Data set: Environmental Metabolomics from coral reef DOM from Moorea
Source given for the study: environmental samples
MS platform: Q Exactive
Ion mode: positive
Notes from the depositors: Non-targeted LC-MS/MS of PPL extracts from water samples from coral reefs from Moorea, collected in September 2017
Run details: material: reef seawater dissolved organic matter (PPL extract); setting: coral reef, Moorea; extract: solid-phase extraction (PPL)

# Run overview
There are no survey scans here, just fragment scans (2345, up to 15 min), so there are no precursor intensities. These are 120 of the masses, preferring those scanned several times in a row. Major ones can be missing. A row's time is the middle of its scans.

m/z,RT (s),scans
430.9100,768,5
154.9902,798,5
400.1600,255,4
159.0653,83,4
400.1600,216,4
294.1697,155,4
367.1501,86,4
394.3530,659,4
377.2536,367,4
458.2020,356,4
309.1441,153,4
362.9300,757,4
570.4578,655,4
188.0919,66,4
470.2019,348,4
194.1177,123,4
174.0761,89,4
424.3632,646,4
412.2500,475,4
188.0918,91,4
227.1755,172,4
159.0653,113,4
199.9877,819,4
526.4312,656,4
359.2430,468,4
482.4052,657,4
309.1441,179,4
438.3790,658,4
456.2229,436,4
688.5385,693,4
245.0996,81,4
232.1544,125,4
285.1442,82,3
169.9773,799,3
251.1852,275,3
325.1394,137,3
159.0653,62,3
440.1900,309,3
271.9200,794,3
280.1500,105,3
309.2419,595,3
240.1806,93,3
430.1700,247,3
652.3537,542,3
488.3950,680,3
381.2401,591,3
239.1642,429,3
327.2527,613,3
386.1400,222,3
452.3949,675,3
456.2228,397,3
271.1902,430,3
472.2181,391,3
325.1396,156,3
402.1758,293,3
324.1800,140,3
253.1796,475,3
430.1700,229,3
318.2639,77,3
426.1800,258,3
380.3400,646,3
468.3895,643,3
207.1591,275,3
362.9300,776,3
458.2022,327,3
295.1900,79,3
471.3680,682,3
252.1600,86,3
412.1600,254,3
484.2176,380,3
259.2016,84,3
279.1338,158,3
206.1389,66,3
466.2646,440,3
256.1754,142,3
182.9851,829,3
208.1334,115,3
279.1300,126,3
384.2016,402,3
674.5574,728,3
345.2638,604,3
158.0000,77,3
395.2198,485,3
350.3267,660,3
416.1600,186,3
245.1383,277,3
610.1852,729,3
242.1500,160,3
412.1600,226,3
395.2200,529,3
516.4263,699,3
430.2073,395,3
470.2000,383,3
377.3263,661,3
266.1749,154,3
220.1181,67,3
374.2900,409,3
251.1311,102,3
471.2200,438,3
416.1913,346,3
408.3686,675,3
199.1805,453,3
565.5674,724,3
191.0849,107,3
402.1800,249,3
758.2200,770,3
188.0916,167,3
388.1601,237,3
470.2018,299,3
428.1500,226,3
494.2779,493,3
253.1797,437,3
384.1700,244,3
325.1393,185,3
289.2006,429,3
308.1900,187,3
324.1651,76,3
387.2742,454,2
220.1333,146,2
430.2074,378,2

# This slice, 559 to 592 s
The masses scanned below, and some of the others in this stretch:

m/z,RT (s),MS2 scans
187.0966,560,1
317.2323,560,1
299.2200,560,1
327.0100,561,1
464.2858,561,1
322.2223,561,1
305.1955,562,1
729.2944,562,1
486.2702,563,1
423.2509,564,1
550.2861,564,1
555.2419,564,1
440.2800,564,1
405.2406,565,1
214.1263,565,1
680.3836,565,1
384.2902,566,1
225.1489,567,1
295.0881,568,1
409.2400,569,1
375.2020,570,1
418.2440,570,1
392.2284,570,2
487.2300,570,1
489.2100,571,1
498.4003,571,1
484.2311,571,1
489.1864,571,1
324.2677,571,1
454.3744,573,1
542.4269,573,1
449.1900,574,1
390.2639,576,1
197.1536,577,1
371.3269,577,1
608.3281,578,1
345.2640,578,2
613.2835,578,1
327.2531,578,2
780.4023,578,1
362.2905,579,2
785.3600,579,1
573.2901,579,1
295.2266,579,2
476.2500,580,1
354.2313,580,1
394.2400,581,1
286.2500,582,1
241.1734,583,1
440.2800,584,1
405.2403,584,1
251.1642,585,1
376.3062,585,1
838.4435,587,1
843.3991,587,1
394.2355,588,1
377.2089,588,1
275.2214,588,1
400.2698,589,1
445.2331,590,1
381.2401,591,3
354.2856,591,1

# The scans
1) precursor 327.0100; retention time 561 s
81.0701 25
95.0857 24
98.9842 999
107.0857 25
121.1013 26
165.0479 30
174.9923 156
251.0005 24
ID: Ion formula probably C9H19Cl3O4P+.
Structure candidates for C9H18Cl3O4P [M+H]+, most likely first:
  Tris(2-chloropropyl) phosphate, CC(Cl)COP(=O)(OCC(C)Cl)OCC(C)Cl (0.37)
  Tris(1-chloro-2-propyl)phosphate, CC(CCl)OP(=O)(OC(C)CCl)OC(C)CCl (0.17)
  bis(1-chloropropan-2-yl) 2-chloropropyl phosphate, CC(Cl)COP(=O)(OC(C)CCl)OC(C)CCl (0.06)
  1-chloropropan-2-yl bis(2-chloropropyl) phosphate, CC(Cl)COP(=O)(OCC(C)Cl)OC(C)CCl (0.04)
  Tris(3-chloropropyl) phosphate, O=P(OCCCCl)(OCCCCl)OCCCCl (0.04)
  none of these (0.32)

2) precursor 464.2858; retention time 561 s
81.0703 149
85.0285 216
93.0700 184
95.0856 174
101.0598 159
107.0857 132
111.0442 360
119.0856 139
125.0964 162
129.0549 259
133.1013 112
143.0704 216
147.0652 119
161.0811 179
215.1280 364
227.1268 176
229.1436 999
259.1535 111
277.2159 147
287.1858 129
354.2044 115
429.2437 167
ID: Candidate ion formulas, none certain: C22H42NO9+, score 0.65. Under C22H42NO9+: fragments: 287.1858 C15H27O5+, 259.1535 C13H23O5+, 229.1436 C12H21O4+, 215.1280 C11H19O4+, 161.0811 C7H13O4+, 147.0652 C6H11O4+, 143.0704 C7H11O3+, 133.1013 C10H13+, 129.0549 C6H9O3+, 125.0964 C8H13O+, 119.0856 C9H11+, 111.0442 C6H7O2+, 107.0857 C8H11+, 101.0598 C5H9O2+, 95.0856 C7H11+, 93.0700 C7H9+, 85.0285 C4H5O2+, 81.0703 C6H9+. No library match.

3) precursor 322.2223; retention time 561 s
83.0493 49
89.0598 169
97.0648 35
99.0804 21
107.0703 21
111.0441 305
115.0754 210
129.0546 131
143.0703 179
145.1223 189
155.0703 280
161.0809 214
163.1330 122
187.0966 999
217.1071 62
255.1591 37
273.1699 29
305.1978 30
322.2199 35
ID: The ion is C15H32NO6+.
Annotated peaks:
  83.0493 = C5H7O+
  89.0598 = C4H9O2+
  111.0441 = C6H7O2+
  115.0754 = C6H11O2+
  129.0546 = C6H9O3+
  143.0703 = C7H11O3+
  145.1223 = C8H17O2+
  155.0703 = C8H11O3+
  161.0809 = C7H13O4+
  163.1330 = C8H19O3+
  322.2199 = C15H32NO6+ (precursor)

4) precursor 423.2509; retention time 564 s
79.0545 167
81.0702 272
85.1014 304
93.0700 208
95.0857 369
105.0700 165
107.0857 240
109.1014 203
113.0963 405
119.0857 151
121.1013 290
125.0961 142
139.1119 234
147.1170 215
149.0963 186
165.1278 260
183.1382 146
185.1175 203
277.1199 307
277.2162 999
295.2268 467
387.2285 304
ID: Candidate ion formulas, none certain: C20H40O7P+, score 0.63; C25H36NaO4+, score 0.13. If right, neutral C20H39O7P, [M+H]+. Under C20H40O7P+: fragment formulas: 387.2285 C20H36O5P+, 295.2268 C18H31O3+, 277.2162 C18H29O2+, 277.1199 C12H22O5P+, 185.1175 C10H17O3+, 183.1382 C11H19O2+, 165.1278 C11H17O+, 149.0963 C10H13O+, 147.1170 C11H15+, 139.1119 C9H15O+, 125.0961 C8H13O+, 121.1013 C9H13+, 119.0857 C9H11+, 113.0963 C7H13O+, 109.1014 C8H13+, 107.0857 C8H11+, 105.0700 C8H9+, 95.0857 C7H11+, 93.0700 C7H9+, 85.1014 C6H13+, 81.0702 C6H9+, 79.0545 C6H7+. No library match.

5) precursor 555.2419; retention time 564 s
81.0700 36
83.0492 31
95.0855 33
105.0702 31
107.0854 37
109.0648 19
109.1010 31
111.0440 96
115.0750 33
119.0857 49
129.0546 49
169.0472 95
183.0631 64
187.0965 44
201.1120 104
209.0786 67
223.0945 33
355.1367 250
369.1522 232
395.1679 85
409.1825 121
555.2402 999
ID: Ion formula probably C25H40NaO12+.
Annotated peaks:
  81.0700 = C6H9+
  83.0492 = C5H7O+
  95.0855 = C7H11+
  105.0702 = C8H9+
  107.0854 = C8H11+
  109.0648 = C7H9O+
  109.1010 = C8H13+
  111.0440 = C6H7O2+
  115.0750 = C6H11O2+
  119.0857 = C9H11+
  129.0546 = C6H9O3+
  169.0472 = C6H10NaO4+
  183.0631 = C7H12NaO4+
  187.0965 = C9H15O4+
  201.1120 = C10H17O4+
  209.0786 = C9H14NaO4+
  223.0945 = C10H16NaO4+
  355.1367 = C15H24NaO8+
  369.1522 = C16H26NaO8+
  395.1679 = C18H28NaO8+
  409.1825 = C19H30NaO8+
  555.2402 = C25H40NaO12+ (precursor)

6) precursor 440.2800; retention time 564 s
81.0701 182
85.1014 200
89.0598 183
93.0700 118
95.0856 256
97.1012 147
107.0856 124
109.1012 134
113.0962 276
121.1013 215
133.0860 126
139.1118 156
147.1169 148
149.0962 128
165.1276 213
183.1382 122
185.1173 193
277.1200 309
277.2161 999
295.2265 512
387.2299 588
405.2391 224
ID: Low-mass fragments fit 165.1276 C11H17O+, 149.0962 C10H13O+, 147.1169 C11H15+, 139.1118 C9H15O+, 133.0860 C6H13O3+, 121.1013 C9H13+, 113.0962 C7H13O+, 109.1012 C8H13+, 107.0856 C8H11+, 97.1012 C7H13+, 95.0856 C7H11+, 93.0700 C7H9+, 89.0598 C4H9O2+, 85.1014 C6H13+, 81.0701 C6H9+. No formula scored well. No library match.

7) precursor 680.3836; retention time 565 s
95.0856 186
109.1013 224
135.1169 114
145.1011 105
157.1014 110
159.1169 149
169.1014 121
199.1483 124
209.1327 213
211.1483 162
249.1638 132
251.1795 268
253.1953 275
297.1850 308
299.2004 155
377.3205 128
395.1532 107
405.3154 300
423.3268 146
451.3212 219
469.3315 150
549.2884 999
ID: Low-mass fragments fit 169.1014 C13H13+, 159.1169 C12H15+, 157.1014 C12H13+, 145.1011 C11H13+, 135.1169 C10H15+, 109.1013 C8H13+, 95.0856 C7H11+. No formula scored well. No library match.

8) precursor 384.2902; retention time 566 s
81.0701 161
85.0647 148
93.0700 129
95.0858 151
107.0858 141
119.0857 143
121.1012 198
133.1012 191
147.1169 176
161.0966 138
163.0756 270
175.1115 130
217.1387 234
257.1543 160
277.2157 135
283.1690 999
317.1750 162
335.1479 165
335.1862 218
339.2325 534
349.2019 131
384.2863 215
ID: Ion formula probably C25H38NO2+.
Annotated peaks:
  81.0701 = C6H9+
  85.0647 = C5H9O+
  93.0700 = C7H9+
  95.0858 = C7H11+
  107.0858 = C8H11+
  119.0857 = C9H11+
  121.1012 = C9H13+
  133.1012 = C10H13+
  147.1169 = C11H15+
  161.0966 = C11H13O+
  163.0756 = C10H11O2+
  175.1115 = C12H15O+
  257.1543 = C17H21O2+
  277.2157 = C18H29O2+
  283.1690 = C19H23O2+
  339.2325 = C23H31O2+ (loss of C2H7N)
  384.2863 = C25H38NO2+ (precursor)
Structure candidates for C25H37NO2 [M+H]+, most likely first:
  C=C1C(N(C)C)CCC23CC24CCC2(O)C=C(CC)C(=O)CC2(C)C4CCC13 (0.06)
  CCCCCC=CCC=CCC=CCC=CCCCC(=O)NCc1ccoc1 (0.06)
  none of these (0.88)

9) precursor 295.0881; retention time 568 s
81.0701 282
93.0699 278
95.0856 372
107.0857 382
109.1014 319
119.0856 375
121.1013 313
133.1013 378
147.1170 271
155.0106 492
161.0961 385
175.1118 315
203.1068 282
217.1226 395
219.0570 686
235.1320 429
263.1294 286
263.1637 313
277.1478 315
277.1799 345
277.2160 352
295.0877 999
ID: Low-mass fragments fit 95.0856 C7H11+, 93.0699 C7H9+, 81.0701 C6H9+. No formula scored well. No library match.

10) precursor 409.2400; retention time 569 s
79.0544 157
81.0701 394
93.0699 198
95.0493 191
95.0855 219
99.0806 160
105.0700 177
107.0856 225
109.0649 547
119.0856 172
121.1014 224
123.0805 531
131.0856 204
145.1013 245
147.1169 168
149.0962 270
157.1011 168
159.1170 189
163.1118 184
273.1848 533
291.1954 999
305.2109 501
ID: Low-mass fragments fit 163.1118 C11H15O+, 159.1170 C12H15+, 157.1011 C12H13+, 149.0962 C10H13O+, 147.1169 C11H15+, 145.1013 C11H13+, 131.0856 C10H11+, 123.0805 C8H11O+, 121.1014 C9H13+, 119.0856 C9H11+, 109.0649 C7H9O+, 107.0856 C8H11+, 105.0700 C8H9+, 99.0806 C6H11O+, 95.0855 C7H11+, 95.0493 C6H7O+, 93.0699 C7H9+, 81.0701 C6H9+, 79.0544 C6H7+. Candidate ion formulas, none certain: C23H37O4S+, score 0.25. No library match.

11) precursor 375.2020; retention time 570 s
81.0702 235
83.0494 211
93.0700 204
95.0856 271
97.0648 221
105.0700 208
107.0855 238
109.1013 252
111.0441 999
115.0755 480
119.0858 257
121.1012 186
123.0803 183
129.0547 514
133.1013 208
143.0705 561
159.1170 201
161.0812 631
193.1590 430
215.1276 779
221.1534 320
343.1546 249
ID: C18H31O8+; most likely C18H30O8 as [M+H]+. No structure assigned. A better scan would help confirm this.
Annotated peaks:
  81.0702 = C6H9+
  83.0494 = C5H7O+
  93.0700 = C7H9+
  95.0856 = C7H11+
  97.0648 = C6H9O+
  105.0700 = C8H9+
  107.0855 = C8H11+
  109.1013 = C8H13+
  111.0441 = C6H7O2+
  115.0755 = C6H11O2+
  119.0858 = C9H11+
  121.1012 = C9H13+
  123.0803 = C8H11O+
  129.0547 = C6H9O3+
  133.1013 = C10H13+
  143.0705 = C7H11O3+
  159.1170 = C12H15+
  161.0812 = C7H13O4+
  193.1590 = C13H21O+
  215.1276 = C11H19O4+
  221.1534 = C14H21O2+
Structure candidates for C18H30O8 [M+H]+, most likely first:
  COC(=O)CCCCC(=O)OCCCCOC(=O)CCCCC(=O)OC (0.13)
  none of these (0.87)

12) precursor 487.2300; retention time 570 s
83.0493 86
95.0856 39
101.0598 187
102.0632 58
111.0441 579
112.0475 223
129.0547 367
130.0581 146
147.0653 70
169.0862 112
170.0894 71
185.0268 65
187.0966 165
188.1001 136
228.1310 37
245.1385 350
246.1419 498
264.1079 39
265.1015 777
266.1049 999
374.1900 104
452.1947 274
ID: Low-mass fragments fit 169.0862 C9H13O3+, 147.0653 C6H11O4+, 129.0547 C6H9O3+, 111.0441 C6H7O2+, 101.0598 C5H9O2+, 83.0493 C5H7O+. No formula scored well. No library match.

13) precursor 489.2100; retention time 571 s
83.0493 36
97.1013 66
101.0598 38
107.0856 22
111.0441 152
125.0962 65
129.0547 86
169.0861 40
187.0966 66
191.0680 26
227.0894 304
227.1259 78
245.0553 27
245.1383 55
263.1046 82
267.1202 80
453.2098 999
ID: Ion formula probably C24H34NaO9+. Another ion of the same compound would help confirm this.

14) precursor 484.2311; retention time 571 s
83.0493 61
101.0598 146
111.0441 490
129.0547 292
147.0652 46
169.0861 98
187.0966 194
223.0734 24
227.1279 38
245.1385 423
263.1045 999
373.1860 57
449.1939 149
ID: Ion formula probably C22H39KNO8+. Another ion of the same compound would help confirm this.
Annotated peaks:
  83.0493 = C5H7O+
  101.0598 = C5H9O2+
  111.0441 = C6H7O2+
  129.0547 = C6H9O3+
  147.0652 = C6H11O4+
  169.0861 = C9H13O3+
  187.0966 = C9H15O4+
  245.1385 = C12H21O5+
  263.1045 = C13H20KO3+
  373.1860 = C18H29O8+
  449.1939 = C22H34KO7+ (loss of H2O + NH3)

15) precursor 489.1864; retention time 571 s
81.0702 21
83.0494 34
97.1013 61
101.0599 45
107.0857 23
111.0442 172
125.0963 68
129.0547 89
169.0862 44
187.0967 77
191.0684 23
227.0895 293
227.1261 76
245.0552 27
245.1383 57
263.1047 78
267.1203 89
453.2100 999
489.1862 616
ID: C21H35ClNaO9+; most likely C21H35ClO9 as [M+Na]+. No structure assigned.
Annotated peaks:
  97.1013 = C7H13+
  101.0599 = C5H9O2+
  111.0442 = C6H7O2+
  125.0963 = C8H13O+
  129.0547 = C6H9O3+
  169.0862 = C9H13O3+
  187.0967 = C9H15O4+
  227.0895 = C9H16NaO5+
  227.1261 = C10H20NaO4+
  245.1383 = C12H21O5+
  267.1203 = C12H20NaO5+
  453.2100 = C21H34NaO9+ (loss of HCl)
  489.1862 = C21H35ClNaO9+ (precursor)

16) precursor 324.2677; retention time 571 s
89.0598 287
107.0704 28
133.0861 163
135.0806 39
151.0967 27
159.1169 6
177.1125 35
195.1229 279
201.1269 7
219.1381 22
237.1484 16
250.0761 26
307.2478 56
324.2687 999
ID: Low-mass fragments fit 107.0704 C4H11O3+, 89.0598 C4H9O2+. No formula scored well. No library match.

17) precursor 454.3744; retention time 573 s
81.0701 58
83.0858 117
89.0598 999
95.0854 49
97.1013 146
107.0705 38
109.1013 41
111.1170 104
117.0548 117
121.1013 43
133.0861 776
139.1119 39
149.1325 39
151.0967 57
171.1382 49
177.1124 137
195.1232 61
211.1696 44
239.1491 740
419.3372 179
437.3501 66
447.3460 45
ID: [M+NH4]+ of C23H48O7; a weak lead is CCCCCCCCCCCOCCOCCOCCOCCOCCOCCO or something close to it.
Annotated peaks:
  81.0701 = C6H9+
  83.0858 = C6H11+
  89.0598 = C4H9O2+
  95.0854 = C7H11+
  97.1013 = C7H13+
  109.1013 = C8H13+
  111.1170 = C8H15+
  117.0548 = C5H9O3+
  121.1013 = C9H13+
  133.0861 = C6H13O3+
  151.0967 = C6H15O4+
  171.1382 = C10H19O2+
  177.1124 = C8H17O4+
  195.1232 = C8H19O5+
  211.1696 = C13H23O2+
  239.1491 = C10H23O6+
  419.3372 = C23H47O6+ (loss of H2O + NH3)

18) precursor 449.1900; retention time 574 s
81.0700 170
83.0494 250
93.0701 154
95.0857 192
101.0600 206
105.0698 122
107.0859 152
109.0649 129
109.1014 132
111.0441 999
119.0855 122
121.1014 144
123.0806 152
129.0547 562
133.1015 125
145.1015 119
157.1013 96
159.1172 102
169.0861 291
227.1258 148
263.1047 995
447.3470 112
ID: Low-mass fragments fit 169.0861 C9H13O3+, 159.1172 C12H15+, 157.1013 C12H13+, 145.1015 C11H13+, 133.1015 C10H13+, 129.0547 C6H9O3+, 123.0806 C8H11O+, 121.1014 C9H13+, 119.0855 C9H11+, 111.0441 C6H7O2+, 109.1014 C8H13+, 109.0649 C7H9O+, 107.0859 C8H11+, 105.0698 C8H9+, 101.0600 C5H9O2+, 95.0857 C7H11+, 93.0701 C7H9+, 83.0494 C5H7O+, 81.0700 C6H9+. No formula scored well. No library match.

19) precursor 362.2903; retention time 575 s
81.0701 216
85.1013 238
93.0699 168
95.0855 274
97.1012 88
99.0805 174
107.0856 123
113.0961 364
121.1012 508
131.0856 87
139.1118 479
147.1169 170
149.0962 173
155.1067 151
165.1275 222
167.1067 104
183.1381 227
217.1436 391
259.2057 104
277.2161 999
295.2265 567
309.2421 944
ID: A weak lead: FA 18:1;O3 methyl ester, C19H36O5, [M+NH4]+.
Annotated peaks:
  81.0701 = C6H9+
  85.1013 = C6H13+
  93.0699 = C7H9+
  95.0855 = C7H11+
  97.1012 = C7H13+
  99.0805 = C6H11O+
  107.0856 = C8H11+
  113.0961 = C7H13O+
  121.1012 = C9H13+
  131.0856 = C10H11+
  139.1118 = C9H15O+
  147.1169 = C11H15+
  149.0962 = C10H13O+
  155.1067 = C9H15O2+
  165.1275 = C11H17O+
  167.1067 = C10H15O2+
  183.1381 = C11H19O2+
  217.1436 = C11H21O4+
  259.2057 = C18H27O+
  277.2161 = C18H29O2+
  295.2265 = C18H31O3+
  309.2421 = C19H33O3+ (loss of 2 H2O + NH3)

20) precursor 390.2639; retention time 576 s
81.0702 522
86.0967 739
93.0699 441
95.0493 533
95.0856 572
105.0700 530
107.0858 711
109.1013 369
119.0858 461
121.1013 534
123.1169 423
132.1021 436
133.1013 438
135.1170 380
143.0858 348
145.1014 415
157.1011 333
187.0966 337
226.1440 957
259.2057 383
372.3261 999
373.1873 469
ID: Low-mass fragments fit 157.1011 C12H13+, 145.1014 C11H13+, 143.0858 C11H11+, 135.1170 C10H15+, 133.1013 C10H13+, 132.1021 C6H14NO2+, 123.1169 C9H15+, 121.1013 C9H13+, 119.0858 C9H11+, 109.1013 C8H13+, 107.0858 C8H11+, 105.0700 C8H9+, 95.0856 C7H11+, 95.0493 C6H7O+, 93.0699 C7H9+, 86.0967 C5H12N+, 81.0702 C6H9+. No formula scored well. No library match.

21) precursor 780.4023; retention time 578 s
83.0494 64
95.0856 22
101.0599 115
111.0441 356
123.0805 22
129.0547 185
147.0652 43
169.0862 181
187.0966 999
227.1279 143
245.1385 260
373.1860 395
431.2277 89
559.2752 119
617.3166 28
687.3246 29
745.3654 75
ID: C36H62NO17+; most likely C36H58O17 as [M+NH4]+. No structure assigned.
Annotated peaks:
  83.0494 = C5H7O+
  101.0599 = C5H9O2+
  111.0441 = C6H7O2+
  129.0547 = C6H9O3+
  147.0652 = C6H11O4+
  169.0862 = C9H13O3+
  187.0966 = C9H15O4+
  227.1279 = C12H19O4+
  245.1385 = C12H21O5+
  373.1860 = C18H29O8+
  431.2277 = C21H35O9+
  559.2752 = C27H43O12+
  745.3654 = C36H57O16+ (loss of H2O + NH3)

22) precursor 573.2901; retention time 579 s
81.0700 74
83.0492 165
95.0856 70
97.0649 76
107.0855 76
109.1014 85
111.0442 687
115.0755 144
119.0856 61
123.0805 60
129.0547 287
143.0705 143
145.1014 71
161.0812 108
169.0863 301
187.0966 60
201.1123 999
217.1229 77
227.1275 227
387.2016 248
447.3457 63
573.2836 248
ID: Ion formula probably C28H45O12+. Another ion of the same compound would help confirm this.
Annotated peaks:
  81.0700 = C6H9+
  83.0492 = C5H7O+
  95.0856 = C7H11+
  97.0649 = C6H9O+
  107.0855 = C8H11+
  109.1014 = C8H13+
  111.0442 = C6H7O2+
  115.0755 = C6H11O2+
  119.0856 = C9H11+
  123.0805 = C8H11O+
  129.0547 = C6H9O3+
  143.0705 = C7H11O3+
  145.1014 = C11H13+
  161.0812 = C7H13O4+
  169.0863 = C9H13O3+
  187.0966 = C9H15O4+
  201.1123 = C10H17O4+
  217.1229 = C14H17O2+
  227.1275 = C12H19O4+
  387.2016 = C19H31O8+

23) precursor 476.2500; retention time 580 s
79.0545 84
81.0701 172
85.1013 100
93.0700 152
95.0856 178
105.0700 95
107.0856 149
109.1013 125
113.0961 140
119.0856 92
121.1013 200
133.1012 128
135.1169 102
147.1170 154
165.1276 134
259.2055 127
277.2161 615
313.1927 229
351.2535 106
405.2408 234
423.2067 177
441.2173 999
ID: Low-mass fragments fit 165.1276 C11H17O+, 147.1170 C11H15+, 135.1169 C10H15+, 133.1012 C10H13+, 121.1013 C9H13+, 119.0856 C9H11+, 113.0961 C7H13O+, 109.1013 C8H13+, 107.0856 C8H11+, 105.0700 C8H9+, 95.0856 C7H11+, 93.0700 C7H9+, 85.1013 C6H13+, 81.0701 C6H9+, 79.0545 C6H7+. No formula scored well. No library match.

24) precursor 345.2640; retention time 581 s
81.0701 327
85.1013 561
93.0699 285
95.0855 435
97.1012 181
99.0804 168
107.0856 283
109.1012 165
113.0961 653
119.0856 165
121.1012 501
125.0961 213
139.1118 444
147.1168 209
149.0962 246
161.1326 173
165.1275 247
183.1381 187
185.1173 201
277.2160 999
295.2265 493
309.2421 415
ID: Appears at about the same time as scan 19, and together they fit one molecule, C19H36O5, as [M+NH4]+ there and [M+H]+ here. A weak lead: FA 18:1;O3 methyl ester, C19H36O5, [M+H]+.
Annotated peaks:
  81.0701 = C6H9+
  85.1013 = C6H13+
  93.0699 = C7H9+
  95.0855 = C7H11+
  97.1012 = C7H13+
  99.0804 = C6H11O+
  107.0856 = C8H11+
  109.1012 = C8H13+
  113.0961 = C7H13O+
  119.0856 = C9H11+
  121.1012 = C9H13+
  125.0961 = C8H13O+
  139.1118 = C9H15O+
  147.1168 = C11H15+
  149.0962 = C10H13O+
  161.1326 = C12H17+
  165.1275 = C11H17O+
  183.1381 = C11H19O2+
  185.1173 = C10H17O3+
  277.2160 = C18H29O2+
  295.2265 = C18H31O3+
  309.2421 = C19H33O3+ (loss of 2 H2O)

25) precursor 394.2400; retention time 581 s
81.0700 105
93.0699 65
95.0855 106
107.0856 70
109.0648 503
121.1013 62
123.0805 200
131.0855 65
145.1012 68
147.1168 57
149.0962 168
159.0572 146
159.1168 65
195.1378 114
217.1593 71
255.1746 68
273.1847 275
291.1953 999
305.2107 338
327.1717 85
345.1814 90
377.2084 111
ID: Low-mass fragments fit 159.1168 C12H15+, 149.0962 C10H13O+, 147.1168 C11H15+, 145.1012 C11H13+, 131.0855 C10H11+, 123.0805 C8H11O+, 121.1013 C9H13+, 109.0648 C7H9O+, 107.0856 C8H11+, 95.0855 C7H11+, 93.0699 C7H9+, 81.0700 C6H9+. Candidate ion formulas, none certain: C22H36NO3S+, score 0.33. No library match.

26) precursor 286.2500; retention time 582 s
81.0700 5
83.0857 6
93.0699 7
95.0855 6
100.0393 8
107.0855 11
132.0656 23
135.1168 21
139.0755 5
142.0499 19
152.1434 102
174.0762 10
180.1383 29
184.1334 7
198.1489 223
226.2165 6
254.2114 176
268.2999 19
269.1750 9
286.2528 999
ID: Low-mass fragments fit 152.1434 C10H18N+, 135.1168 C10H15+. No formula scored well. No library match.

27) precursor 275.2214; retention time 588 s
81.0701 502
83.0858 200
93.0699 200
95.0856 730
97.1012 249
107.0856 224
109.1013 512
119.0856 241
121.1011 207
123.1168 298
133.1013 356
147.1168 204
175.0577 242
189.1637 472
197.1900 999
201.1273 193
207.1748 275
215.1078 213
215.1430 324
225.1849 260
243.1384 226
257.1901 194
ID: Ion formula probably C15H31O4+.
Annotated peaks:
  81.0701 = C6H9+
  83.0858 = C6H11+
  93.0699 = C7H9+
  95.0856 = C7H11+
  97.1012 = C7H13+
  107.0856 = C8H11+
  109.1013 = C8H13+
  119.0856 = C9H11+
  121.1011 = C9H13+
  123.1168 = C9H15+
  133.1013 = C10H13+
  147.1168 = C11H15+
  189.1637 = C14H21+
  197.1900 = C13H25O+ (loss of C2H6O3)
  207.1748 = C14H23O+
  225.1849 = C14H25O2+

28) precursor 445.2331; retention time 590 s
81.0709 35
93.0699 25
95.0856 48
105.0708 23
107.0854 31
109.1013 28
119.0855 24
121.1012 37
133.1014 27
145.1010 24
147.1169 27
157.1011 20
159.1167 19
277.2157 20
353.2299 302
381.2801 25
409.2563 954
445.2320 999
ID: Precursor loses HCl to 409.2563. Low-mass fragments fit 95.0856 C7H11+. No formula scored well. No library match.

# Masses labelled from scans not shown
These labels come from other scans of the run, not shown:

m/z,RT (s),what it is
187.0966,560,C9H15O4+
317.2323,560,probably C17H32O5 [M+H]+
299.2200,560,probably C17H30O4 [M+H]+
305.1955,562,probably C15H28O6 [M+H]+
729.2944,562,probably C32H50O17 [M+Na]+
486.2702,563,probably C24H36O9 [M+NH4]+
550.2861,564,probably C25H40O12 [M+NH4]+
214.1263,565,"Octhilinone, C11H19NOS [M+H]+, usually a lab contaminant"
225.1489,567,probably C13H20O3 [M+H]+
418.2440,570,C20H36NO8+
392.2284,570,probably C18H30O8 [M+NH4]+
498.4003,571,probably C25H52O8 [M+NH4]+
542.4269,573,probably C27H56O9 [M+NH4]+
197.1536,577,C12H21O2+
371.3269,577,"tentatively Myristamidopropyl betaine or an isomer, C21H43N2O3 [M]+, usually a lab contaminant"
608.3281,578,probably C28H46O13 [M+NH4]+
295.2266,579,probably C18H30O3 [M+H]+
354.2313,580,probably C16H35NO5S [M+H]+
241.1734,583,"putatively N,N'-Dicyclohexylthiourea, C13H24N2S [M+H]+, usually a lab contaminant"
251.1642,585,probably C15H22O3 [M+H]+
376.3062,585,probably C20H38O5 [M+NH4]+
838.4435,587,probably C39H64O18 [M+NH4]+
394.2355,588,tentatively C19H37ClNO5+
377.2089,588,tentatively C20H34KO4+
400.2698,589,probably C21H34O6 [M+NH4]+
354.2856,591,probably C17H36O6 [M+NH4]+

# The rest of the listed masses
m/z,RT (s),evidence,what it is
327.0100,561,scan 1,tentatively C9H19Cl3O4P+
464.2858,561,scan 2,unknown
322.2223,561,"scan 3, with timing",probably [M+NH4]+ of the molecule that gives 305.1955 (C15H28O6)
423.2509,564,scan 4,unknown
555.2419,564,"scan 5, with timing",probably [M+Na]+ of the molecule that gives 550.2861 (C25H40O12)
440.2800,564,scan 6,unknown
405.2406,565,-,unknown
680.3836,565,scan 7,unknown
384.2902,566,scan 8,tentatively C25H38NO2+
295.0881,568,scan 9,unknown
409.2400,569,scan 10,unknown
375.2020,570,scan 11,probably C18H30O8 [M+H]+
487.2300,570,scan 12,unknown
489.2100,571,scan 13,tentatively C24H34NaO9+
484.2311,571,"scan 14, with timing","tentatively C22H39KNO8+, though it may just be [M+NH4]+ of the molecule that gives 489.1864 (C21H35ClO9)"
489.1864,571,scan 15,probably C21H35ClO9 [M+Na]+
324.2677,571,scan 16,unknown
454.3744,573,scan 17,"tentatively CCCCCCCCCCCOCCOCCOCCOCCOCCOCCO or an isomer, C23H48O7 [M+NH4]+, usually a lab contaminant"
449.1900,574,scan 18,unknown
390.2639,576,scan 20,unknown
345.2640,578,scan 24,"tentatively FA 18:1;O3 methyl ester, C19H36O5 [M+H]+"
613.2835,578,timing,probably [M+Na]+ of the molecule that gives 608.3281 (C28H46O13)
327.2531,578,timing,probably [M+H-H2O]+ of the molecule that gives 345.2640 (tentatively FA 18:1;O3 methyl ester)
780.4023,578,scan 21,probably C36H58O17 [M+NH4]+
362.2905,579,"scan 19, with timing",probably [M+NH4]+ of the molecule that gives 345.2640 (tentatively FA 18:1;O3 methyl ester)
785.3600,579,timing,probably [M+Na]+ of the molecule that gives 780.4023 (C36H58O17)
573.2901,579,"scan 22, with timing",probably [M+H-H2O]+ of the molecule that gives 608.3281 (C28H46O13)
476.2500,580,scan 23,unknown
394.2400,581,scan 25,unknown
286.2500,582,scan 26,unknown
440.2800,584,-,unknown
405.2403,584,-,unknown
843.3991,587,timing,probably [M+Na]+ of the molecule that gives 838.4435 (C39H64O18)
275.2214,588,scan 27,tentatively C15H31O4+
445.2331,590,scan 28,unknown
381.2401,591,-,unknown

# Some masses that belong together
- At 562 s, 2 masses probably come from one molecule, C15H28O6: 305.1955 [M+H]+ and 322.2223 [M+NH4]+.
- At 564 s, 2 masses probably come from one molecule, C25H40O12: 550.2861 [M+NH4]+ and 555.2419 [M+Na]+.
- At 578 s, 3 masses probably come from one molecule, C28H46O13: 608.3281 [M+NH4]+, 613.2835 [M+Na]+ and 573.2901 [M+H-H2O]+.
- At 578 s, 3 masses probably come from one molecule, tentatively FA 18:1;O3 methyl ester (C19H36O5): 345.2640 [M+H]+, 362.2905 [M+NH4]+ and 327.2531 [M+H-H2O]+.
- At 578 s, 2 masses probably come from one molecule, C36H58O17: 780.4023 [M+NH4]+ and 785.3600 [M+Na]+.
- At 587 s, 2 masses probably come from one molecule, C39H64O18: 838.4435 [M+NH4]+ and 843.3991 [M+Na]+.